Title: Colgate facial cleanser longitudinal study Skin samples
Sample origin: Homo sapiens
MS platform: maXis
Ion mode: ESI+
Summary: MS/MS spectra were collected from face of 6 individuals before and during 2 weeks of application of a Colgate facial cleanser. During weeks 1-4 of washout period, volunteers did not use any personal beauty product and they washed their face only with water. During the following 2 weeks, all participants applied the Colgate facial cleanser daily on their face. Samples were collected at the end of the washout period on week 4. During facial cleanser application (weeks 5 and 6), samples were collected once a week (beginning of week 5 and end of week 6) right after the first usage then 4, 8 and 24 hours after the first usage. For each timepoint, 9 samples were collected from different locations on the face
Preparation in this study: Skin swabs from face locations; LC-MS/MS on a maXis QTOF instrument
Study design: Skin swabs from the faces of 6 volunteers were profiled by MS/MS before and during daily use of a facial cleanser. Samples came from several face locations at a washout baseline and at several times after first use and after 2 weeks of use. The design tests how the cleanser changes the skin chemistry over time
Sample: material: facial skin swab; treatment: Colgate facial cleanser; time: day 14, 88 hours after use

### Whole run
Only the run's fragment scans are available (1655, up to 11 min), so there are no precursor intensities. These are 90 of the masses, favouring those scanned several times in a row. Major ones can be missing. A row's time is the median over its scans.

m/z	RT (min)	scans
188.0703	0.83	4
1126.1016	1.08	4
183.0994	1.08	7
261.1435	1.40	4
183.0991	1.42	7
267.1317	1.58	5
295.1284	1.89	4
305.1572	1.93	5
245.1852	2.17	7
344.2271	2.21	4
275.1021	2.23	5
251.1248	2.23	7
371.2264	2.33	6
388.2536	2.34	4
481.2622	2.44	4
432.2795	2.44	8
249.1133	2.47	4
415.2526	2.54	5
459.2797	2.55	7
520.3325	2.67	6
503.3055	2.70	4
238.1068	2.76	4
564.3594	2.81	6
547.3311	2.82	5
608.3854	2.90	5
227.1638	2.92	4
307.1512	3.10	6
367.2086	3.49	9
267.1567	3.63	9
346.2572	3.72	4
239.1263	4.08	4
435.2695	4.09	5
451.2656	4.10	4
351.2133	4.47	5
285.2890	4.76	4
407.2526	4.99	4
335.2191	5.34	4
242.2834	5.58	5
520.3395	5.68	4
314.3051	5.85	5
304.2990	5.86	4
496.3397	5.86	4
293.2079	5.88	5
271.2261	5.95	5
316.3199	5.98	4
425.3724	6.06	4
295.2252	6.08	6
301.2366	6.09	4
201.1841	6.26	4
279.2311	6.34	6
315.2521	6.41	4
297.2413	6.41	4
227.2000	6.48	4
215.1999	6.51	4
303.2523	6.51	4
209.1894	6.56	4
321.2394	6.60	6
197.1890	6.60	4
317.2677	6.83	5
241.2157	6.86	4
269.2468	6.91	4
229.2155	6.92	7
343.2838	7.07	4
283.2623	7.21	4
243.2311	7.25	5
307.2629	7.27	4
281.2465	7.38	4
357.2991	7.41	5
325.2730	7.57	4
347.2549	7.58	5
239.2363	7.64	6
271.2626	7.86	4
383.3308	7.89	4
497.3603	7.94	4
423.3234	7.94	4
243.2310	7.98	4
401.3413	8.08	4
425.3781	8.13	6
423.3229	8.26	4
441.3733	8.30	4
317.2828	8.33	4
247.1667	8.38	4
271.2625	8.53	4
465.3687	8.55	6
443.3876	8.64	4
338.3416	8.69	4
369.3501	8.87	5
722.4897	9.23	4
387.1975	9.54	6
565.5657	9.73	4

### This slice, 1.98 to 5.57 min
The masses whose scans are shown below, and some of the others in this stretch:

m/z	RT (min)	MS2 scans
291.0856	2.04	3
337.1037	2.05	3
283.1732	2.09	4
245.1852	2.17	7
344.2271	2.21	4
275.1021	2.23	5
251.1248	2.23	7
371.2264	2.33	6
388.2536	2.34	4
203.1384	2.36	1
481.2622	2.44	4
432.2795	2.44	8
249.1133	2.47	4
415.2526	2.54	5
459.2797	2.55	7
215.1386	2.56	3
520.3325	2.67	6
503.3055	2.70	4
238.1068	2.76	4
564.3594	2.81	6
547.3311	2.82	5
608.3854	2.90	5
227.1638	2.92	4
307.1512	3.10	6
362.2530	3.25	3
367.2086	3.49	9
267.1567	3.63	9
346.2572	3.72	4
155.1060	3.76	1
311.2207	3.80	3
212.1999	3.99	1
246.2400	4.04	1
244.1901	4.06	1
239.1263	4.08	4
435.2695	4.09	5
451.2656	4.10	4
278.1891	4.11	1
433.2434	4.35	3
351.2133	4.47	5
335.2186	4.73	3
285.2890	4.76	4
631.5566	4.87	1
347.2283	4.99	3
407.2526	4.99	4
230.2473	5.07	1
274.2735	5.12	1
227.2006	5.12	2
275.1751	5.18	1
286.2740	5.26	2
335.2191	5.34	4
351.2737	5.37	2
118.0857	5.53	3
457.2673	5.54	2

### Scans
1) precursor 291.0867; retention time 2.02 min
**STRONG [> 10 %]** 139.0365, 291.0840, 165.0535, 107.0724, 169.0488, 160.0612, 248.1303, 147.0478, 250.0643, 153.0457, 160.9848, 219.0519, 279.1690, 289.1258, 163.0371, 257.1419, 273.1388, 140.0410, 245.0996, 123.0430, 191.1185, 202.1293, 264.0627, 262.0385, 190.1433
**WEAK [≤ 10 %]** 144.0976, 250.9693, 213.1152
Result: C15H15O6+; most likely C15H14O6 as [M+H]+. No structure assigned. Much of the strong signal is not assigned to this ion.

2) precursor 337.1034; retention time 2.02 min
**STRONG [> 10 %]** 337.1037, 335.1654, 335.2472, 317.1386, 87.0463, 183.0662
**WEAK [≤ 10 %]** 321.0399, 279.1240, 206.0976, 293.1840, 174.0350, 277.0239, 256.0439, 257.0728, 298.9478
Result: Tentative composition C18H18NaO5+. This ion alone may not settle the call.

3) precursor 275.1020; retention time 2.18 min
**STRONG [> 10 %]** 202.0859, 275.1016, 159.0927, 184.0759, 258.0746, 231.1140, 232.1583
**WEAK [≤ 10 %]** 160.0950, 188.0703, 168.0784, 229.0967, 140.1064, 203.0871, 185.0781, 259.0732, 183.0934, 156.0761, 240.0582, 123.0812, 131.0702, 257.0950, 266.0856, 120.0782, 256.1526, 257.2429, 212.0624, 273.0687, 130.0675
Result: C14H15N2O4+; most likely C14H14N2O4 as [M+H]+. No structure assigned. Confidence 0.93.
Candidates for C14H14N2O4 [M+H]+, with the chance of each: CC1(C(=O)O)NC(C(=O)O)Cc2c1[nH]c1ccccc21: 15%; O=C(O)CC1NC(C(=O)O)Cc2c1[nH]c1ccccc21 (in silico): 11%; not listed: 74%
Fragment ions: 275.1016: C14H15N2O4+ precursor; 258.0746: C14H12NO4+ (NH3 lost); 231.1140: C13H15N2O2+ (CO2 lost); 229.0967: C13H13N2O2+ (CH2O2 lost); 202.0859: C12H12NO2+ (C2H3NO2 lost); 188.0703: C11H10NO2+ (C3H5NO2 lost); 184.0759: C12H10NO+ (C2H5NO3 lost); 159.0927: C10H11N2+

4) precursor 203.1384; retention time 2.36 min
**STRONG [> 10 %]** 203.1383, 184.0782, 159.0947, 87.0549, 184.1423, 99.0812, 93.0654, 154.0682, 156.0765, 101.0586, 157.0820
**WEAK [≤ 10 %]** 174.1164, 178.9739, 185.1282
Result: Neutral losses: H2O to 185.1282. Small ions: 99.0812 C6H11O+, 87.0549 C3H7N2O+.

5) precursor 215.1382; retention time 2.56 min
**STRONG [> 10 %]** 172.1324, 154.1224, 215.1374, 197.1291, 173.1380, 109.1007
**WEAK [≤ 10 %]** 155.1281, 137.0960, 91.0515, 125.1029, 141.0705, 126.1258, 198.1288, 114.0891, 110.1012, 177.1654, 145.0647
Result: C10H19N2O3+; most likely C10H18N2O3 as [M+H]+. No structure assigned. Confidence 0.98.
Candidates for C10H18N2O3 [M+H]+, with the chance of each: Dethiobiotin, CC1NC(=O)NC1CCCCCC(=O)O: 39%; 2-[1-[(carbamoylamino)methyl]cyclohexyl]acetic acid, NC(=O)NCC1(CC(=O)O)CCCCC1: 16%; not listed: 45%
Fragment ions: 215.1374: C10H19N2O3+ precursor; 197.1291: C10H17N2O2+ (H2O lost); 172.1324: C9H18NO2+ (HNCO lost); 154.1224: C9H16NO+ (CH3NO2 lost); 137.0960: C9H13O+ (CH6N2O2 lost); 109.1007: C8H13+

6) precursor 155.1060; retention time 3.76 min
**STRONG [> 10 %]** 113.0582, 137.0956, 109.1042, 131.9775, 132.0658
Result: Neutral losses: H2O to 137.0956, C3H6 to 113.0582.

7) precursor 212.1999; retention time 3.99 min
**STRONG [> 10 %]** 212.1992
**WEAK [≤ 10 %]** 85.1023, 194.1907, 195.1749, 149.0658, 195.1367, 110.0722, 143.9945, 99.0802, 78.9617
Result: Ion formula C13H26NO+; adduct and structure open. Confidence 0.93.
Fragment ions: 212.1992: C13H26NO+ precursor; 195.1749: C13H23O+ (NH3 lost); 194.1907: C13H24N+ (H2O lost); 99.0802: C6H11O+; 85.1023: C6H13+

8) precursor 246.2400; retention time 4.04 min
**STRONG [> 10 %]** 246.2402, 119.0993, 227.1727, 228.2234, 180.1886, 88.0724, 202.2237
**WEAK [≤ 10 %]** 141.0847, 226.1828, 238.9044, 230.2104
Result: Tentative composition C14H32NO2+. A better scan would help confirm this.

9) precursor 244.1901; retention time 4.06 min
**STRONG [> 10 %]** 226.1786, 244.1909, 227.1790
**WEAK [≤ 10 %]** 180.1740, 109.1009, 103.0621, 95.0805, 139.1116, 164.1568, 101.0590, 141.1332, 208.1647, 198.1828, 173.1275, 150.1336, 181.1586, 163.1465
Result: C13H26NO3+; most likely C13H25NO3 as [M+H]+. No structure assigned. Confidence 0.94.
Candidates for C13H25NO3 [M+H]+, with the chance of each: 13-amino-13-oxotridecanoic acid, NC(=O)CCCCCCCCCCCC(=O)O (in silico): 8%; N-Undecanoylglycine, CCCCCCCCCCC(=O)NCC(=O)O: 5%; NCCCC(=O)CCCCCCCCC(=O)O (in silico): 4%; not listed: 83%
Fragment ions: 244.1909: C13H26NO3+ precursor; 226.1786: C13H24NO2+ (H2O lost); 180.1740: C12H22N+ (CH2O2 + H2O lost); 109.1009: C8H13+

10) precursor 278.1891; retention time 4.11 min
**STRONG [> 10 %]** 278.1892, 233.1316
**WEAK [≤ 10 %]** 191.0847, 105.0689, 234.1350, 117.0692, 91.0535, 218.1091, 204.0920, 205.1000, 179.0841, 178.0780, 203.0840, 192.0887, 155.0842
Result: Neutral formula C20H23N ([M+H]+); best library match Amitriptyline, SMILES CN(C)CCC=C1c2ccccc2CCc2ccccc21. Regioisomers cannot be ruled out by MS2.
Fragment ions: 278.1892: C20H24N+ precursor; 233.1316: C18H17+ (C2H7N lost); 205.1000: C16H13+ (piece *C=C1c2ccccc2CCc2ccccc21); 191.0847: C15H11+ (C5H13N lost); 179.0841: C14H11+ (C6H13N lost); 155.0842: C12H11+; 117.0692: C9H9+; 105.0689: C8H9+; 91.0535: C7H7+ benzyl/tropylium

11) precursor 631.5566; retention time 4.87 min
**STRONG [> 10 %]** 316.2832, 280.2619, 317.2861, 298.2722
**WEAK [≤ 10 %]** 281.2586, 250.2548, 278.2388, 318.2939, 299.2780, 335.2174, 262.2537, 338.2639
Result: Tentative composition C36H75N2O6+. Confidence 0.61.
Fragment ions: 316.2832: C18H38NO3+; 298.2722: C18H36NO2+; 281.2586: C17H33N2O+; 280.2619: C18H34NO+

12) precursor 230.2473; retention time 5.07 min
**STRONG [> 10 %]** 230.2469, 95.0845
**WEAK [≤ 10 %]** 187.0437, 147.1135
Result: Ion formula C14H32NO+; adduct and structure open. Confidence 0.95.
Fragment ions: 230.2469: C14H32NO+ precursor; 95.0845: C7H11+

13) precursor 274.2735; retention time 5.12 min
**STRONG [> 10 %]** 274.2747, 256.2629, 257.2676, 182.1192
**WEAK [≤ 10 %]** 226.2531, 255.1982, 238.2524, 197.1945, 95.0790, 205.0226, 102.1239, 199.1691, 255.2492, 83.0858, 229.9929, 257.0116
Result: C16H36NO2+; most likely C16H35NO2 as [M+H]+. No structure assigned. Confidence 0.93.
Fragment ions: 274.2747: C16H36NO2+ precursor; 256.2629: C16H34NO+ (H2O lost); 238.2524: C16H32N+ (2 H2O lost); 226.2531: C15H32N+ (CH4O2 lost)

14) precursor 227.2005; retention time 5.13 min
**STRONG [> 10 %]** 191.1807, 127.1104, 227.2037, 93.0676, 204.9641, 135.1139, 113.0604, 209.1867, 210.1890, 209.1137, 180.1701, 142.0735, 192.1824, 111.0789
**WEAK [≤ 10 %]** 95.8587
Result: Neutral losses: 2 H2O to 191.1807. Small ions: 113.0604 C6H9O2+.

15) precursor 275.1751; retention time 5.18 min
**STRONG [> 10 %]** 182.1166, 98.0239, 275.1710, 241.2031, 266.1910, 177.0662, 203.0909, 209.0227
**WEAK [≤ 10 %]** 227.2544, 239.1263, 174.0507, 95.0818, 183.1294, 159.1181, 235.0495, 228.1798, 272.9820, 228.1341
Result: C16H23N2O2+; most likely C16H22N2O2 as [M+H]+. No structure assigned. A better scan would help confirm this. Confidence 0.90.
Fragment ions: 182.1166: C10H16NO2+ (C6H7N lost); 177.0662: C9H9N2O2+ (C7H14 lost); 98.0239: C4H4NO2+

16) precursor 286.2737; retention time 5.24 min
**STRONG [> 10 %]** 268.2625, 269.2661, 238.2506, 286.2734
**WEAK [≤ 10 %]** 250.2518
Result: Ion formula C17H36NO2+; adduct and structure open. Confidence 1.00.
Fragment ions: 286.2734: C17H36NO2+ precursor; 268.2625: C17H34NO+ (H2O lost); 250.2518: C17H32N+ (2 H2O lost); 238.2506: C16H32N+ (CH4O2 lost)

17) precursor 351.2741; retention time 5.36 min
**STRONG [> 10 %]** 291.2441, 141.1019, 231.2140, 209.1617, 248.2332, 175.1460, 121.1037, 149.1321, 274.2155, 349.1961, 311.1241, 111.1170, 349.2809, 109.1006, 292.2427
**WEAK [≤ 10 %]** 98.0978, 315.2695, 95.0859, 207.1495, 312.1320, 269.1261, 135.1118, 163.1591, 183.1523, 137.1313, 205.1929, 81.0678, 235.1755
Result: Small ions: 149.1321 C11H17+, 135.1118 C5H15N2O2+, 111.1170 C8H15+, 109.1006 C8H13+, 95.0859 C7H11+.

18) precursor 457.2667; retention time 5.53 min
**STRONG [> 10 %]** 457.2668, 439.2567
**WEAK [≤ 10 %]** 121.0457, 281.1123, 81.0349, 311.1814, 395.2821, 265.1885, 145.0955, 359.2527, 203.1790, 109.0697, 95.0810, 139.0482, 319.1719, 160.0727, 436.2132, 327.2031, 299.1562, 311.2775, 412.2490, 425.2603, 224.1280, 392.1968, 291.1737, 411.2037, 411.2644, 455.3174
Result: Neutral losses: H2O to 439.2567.

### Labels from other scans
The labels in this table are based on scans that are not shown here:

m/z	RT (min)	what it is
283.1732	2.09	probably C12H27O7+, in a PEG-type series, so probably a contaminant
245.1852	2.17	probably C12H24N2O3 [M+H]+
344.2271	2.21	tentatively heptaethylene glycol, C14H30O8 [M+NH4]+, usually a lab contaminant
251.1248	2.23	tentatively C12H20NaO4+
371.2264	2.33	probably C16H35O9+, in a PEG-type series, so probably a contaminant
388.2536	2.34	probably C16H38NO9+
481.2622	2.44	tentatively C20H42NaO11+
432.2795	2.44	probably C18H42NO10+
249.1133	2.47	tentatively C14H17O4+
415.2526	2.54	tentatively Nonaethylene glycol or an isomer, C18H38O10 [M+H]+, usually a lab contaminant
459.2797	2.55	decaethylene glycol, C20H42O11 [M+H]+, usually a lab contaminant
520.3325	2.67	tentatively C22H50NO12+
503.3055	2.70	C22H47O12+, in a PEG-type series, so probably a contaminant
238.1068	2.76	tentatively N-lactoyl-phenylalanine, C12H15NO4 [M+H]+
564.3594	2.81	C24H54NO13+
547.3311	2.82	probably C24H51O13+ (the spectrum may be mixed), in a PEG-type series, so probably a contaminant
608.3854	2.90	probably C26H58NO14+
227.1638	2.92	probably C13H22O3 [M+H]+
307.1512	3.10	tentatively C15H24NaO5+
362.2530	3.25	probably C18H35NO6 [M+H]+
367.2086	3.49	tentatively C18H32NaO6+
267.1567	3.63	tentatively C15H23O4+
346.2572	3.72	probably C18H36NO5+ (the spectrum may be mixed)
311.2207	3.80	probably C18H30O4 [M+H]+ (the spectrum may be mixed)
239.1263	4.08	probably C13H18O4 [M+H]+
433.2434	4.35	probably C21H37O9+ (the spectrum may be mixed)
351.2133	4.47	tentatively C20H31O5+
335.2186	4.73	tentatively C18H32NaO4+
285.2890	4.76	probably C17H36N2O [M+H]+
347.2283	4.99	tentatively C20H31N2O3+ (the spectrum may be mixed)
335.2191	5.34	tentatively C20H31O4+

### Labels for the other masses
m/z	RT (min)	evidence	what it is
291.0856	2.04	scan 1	probably C15H14O6 [M+H]+ (the spectrum may be mixed)
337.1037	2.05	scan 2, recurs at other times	tentatively C18H18NaO5+ (perhaps background, or a peak's tail)
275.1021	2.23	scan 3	probably C14H14N2O4 [M+H]+
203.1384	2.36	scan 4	unassigned
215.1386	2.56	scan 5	probably C10H18N2O3 [M+H]+
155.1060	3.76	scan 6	unassigned
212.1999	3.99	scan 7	C13H26NO+
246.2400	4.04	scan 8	tentatively C14H32NO2+
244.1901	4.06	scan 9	probably C13H25NO3 [M+H]+
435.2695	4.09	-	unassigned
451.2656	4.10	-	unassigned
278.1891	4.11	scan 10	putatively Amitriptyline, C20H23N [M+H]+
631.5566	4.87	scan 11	tentatively C36H75N2O6+
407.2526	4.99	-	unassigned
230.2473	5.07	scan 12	C14H32NO+
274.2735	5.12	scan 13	probably C16H35NO2 [M+H]+
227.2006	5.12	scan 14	unassigned
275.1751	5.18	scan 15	probably C16H22N2O2 [M+H]+
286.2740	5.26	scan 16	C17H36NO2+
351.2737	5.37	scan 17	unassigned
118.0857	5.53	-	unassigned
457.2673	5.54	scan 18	unassigned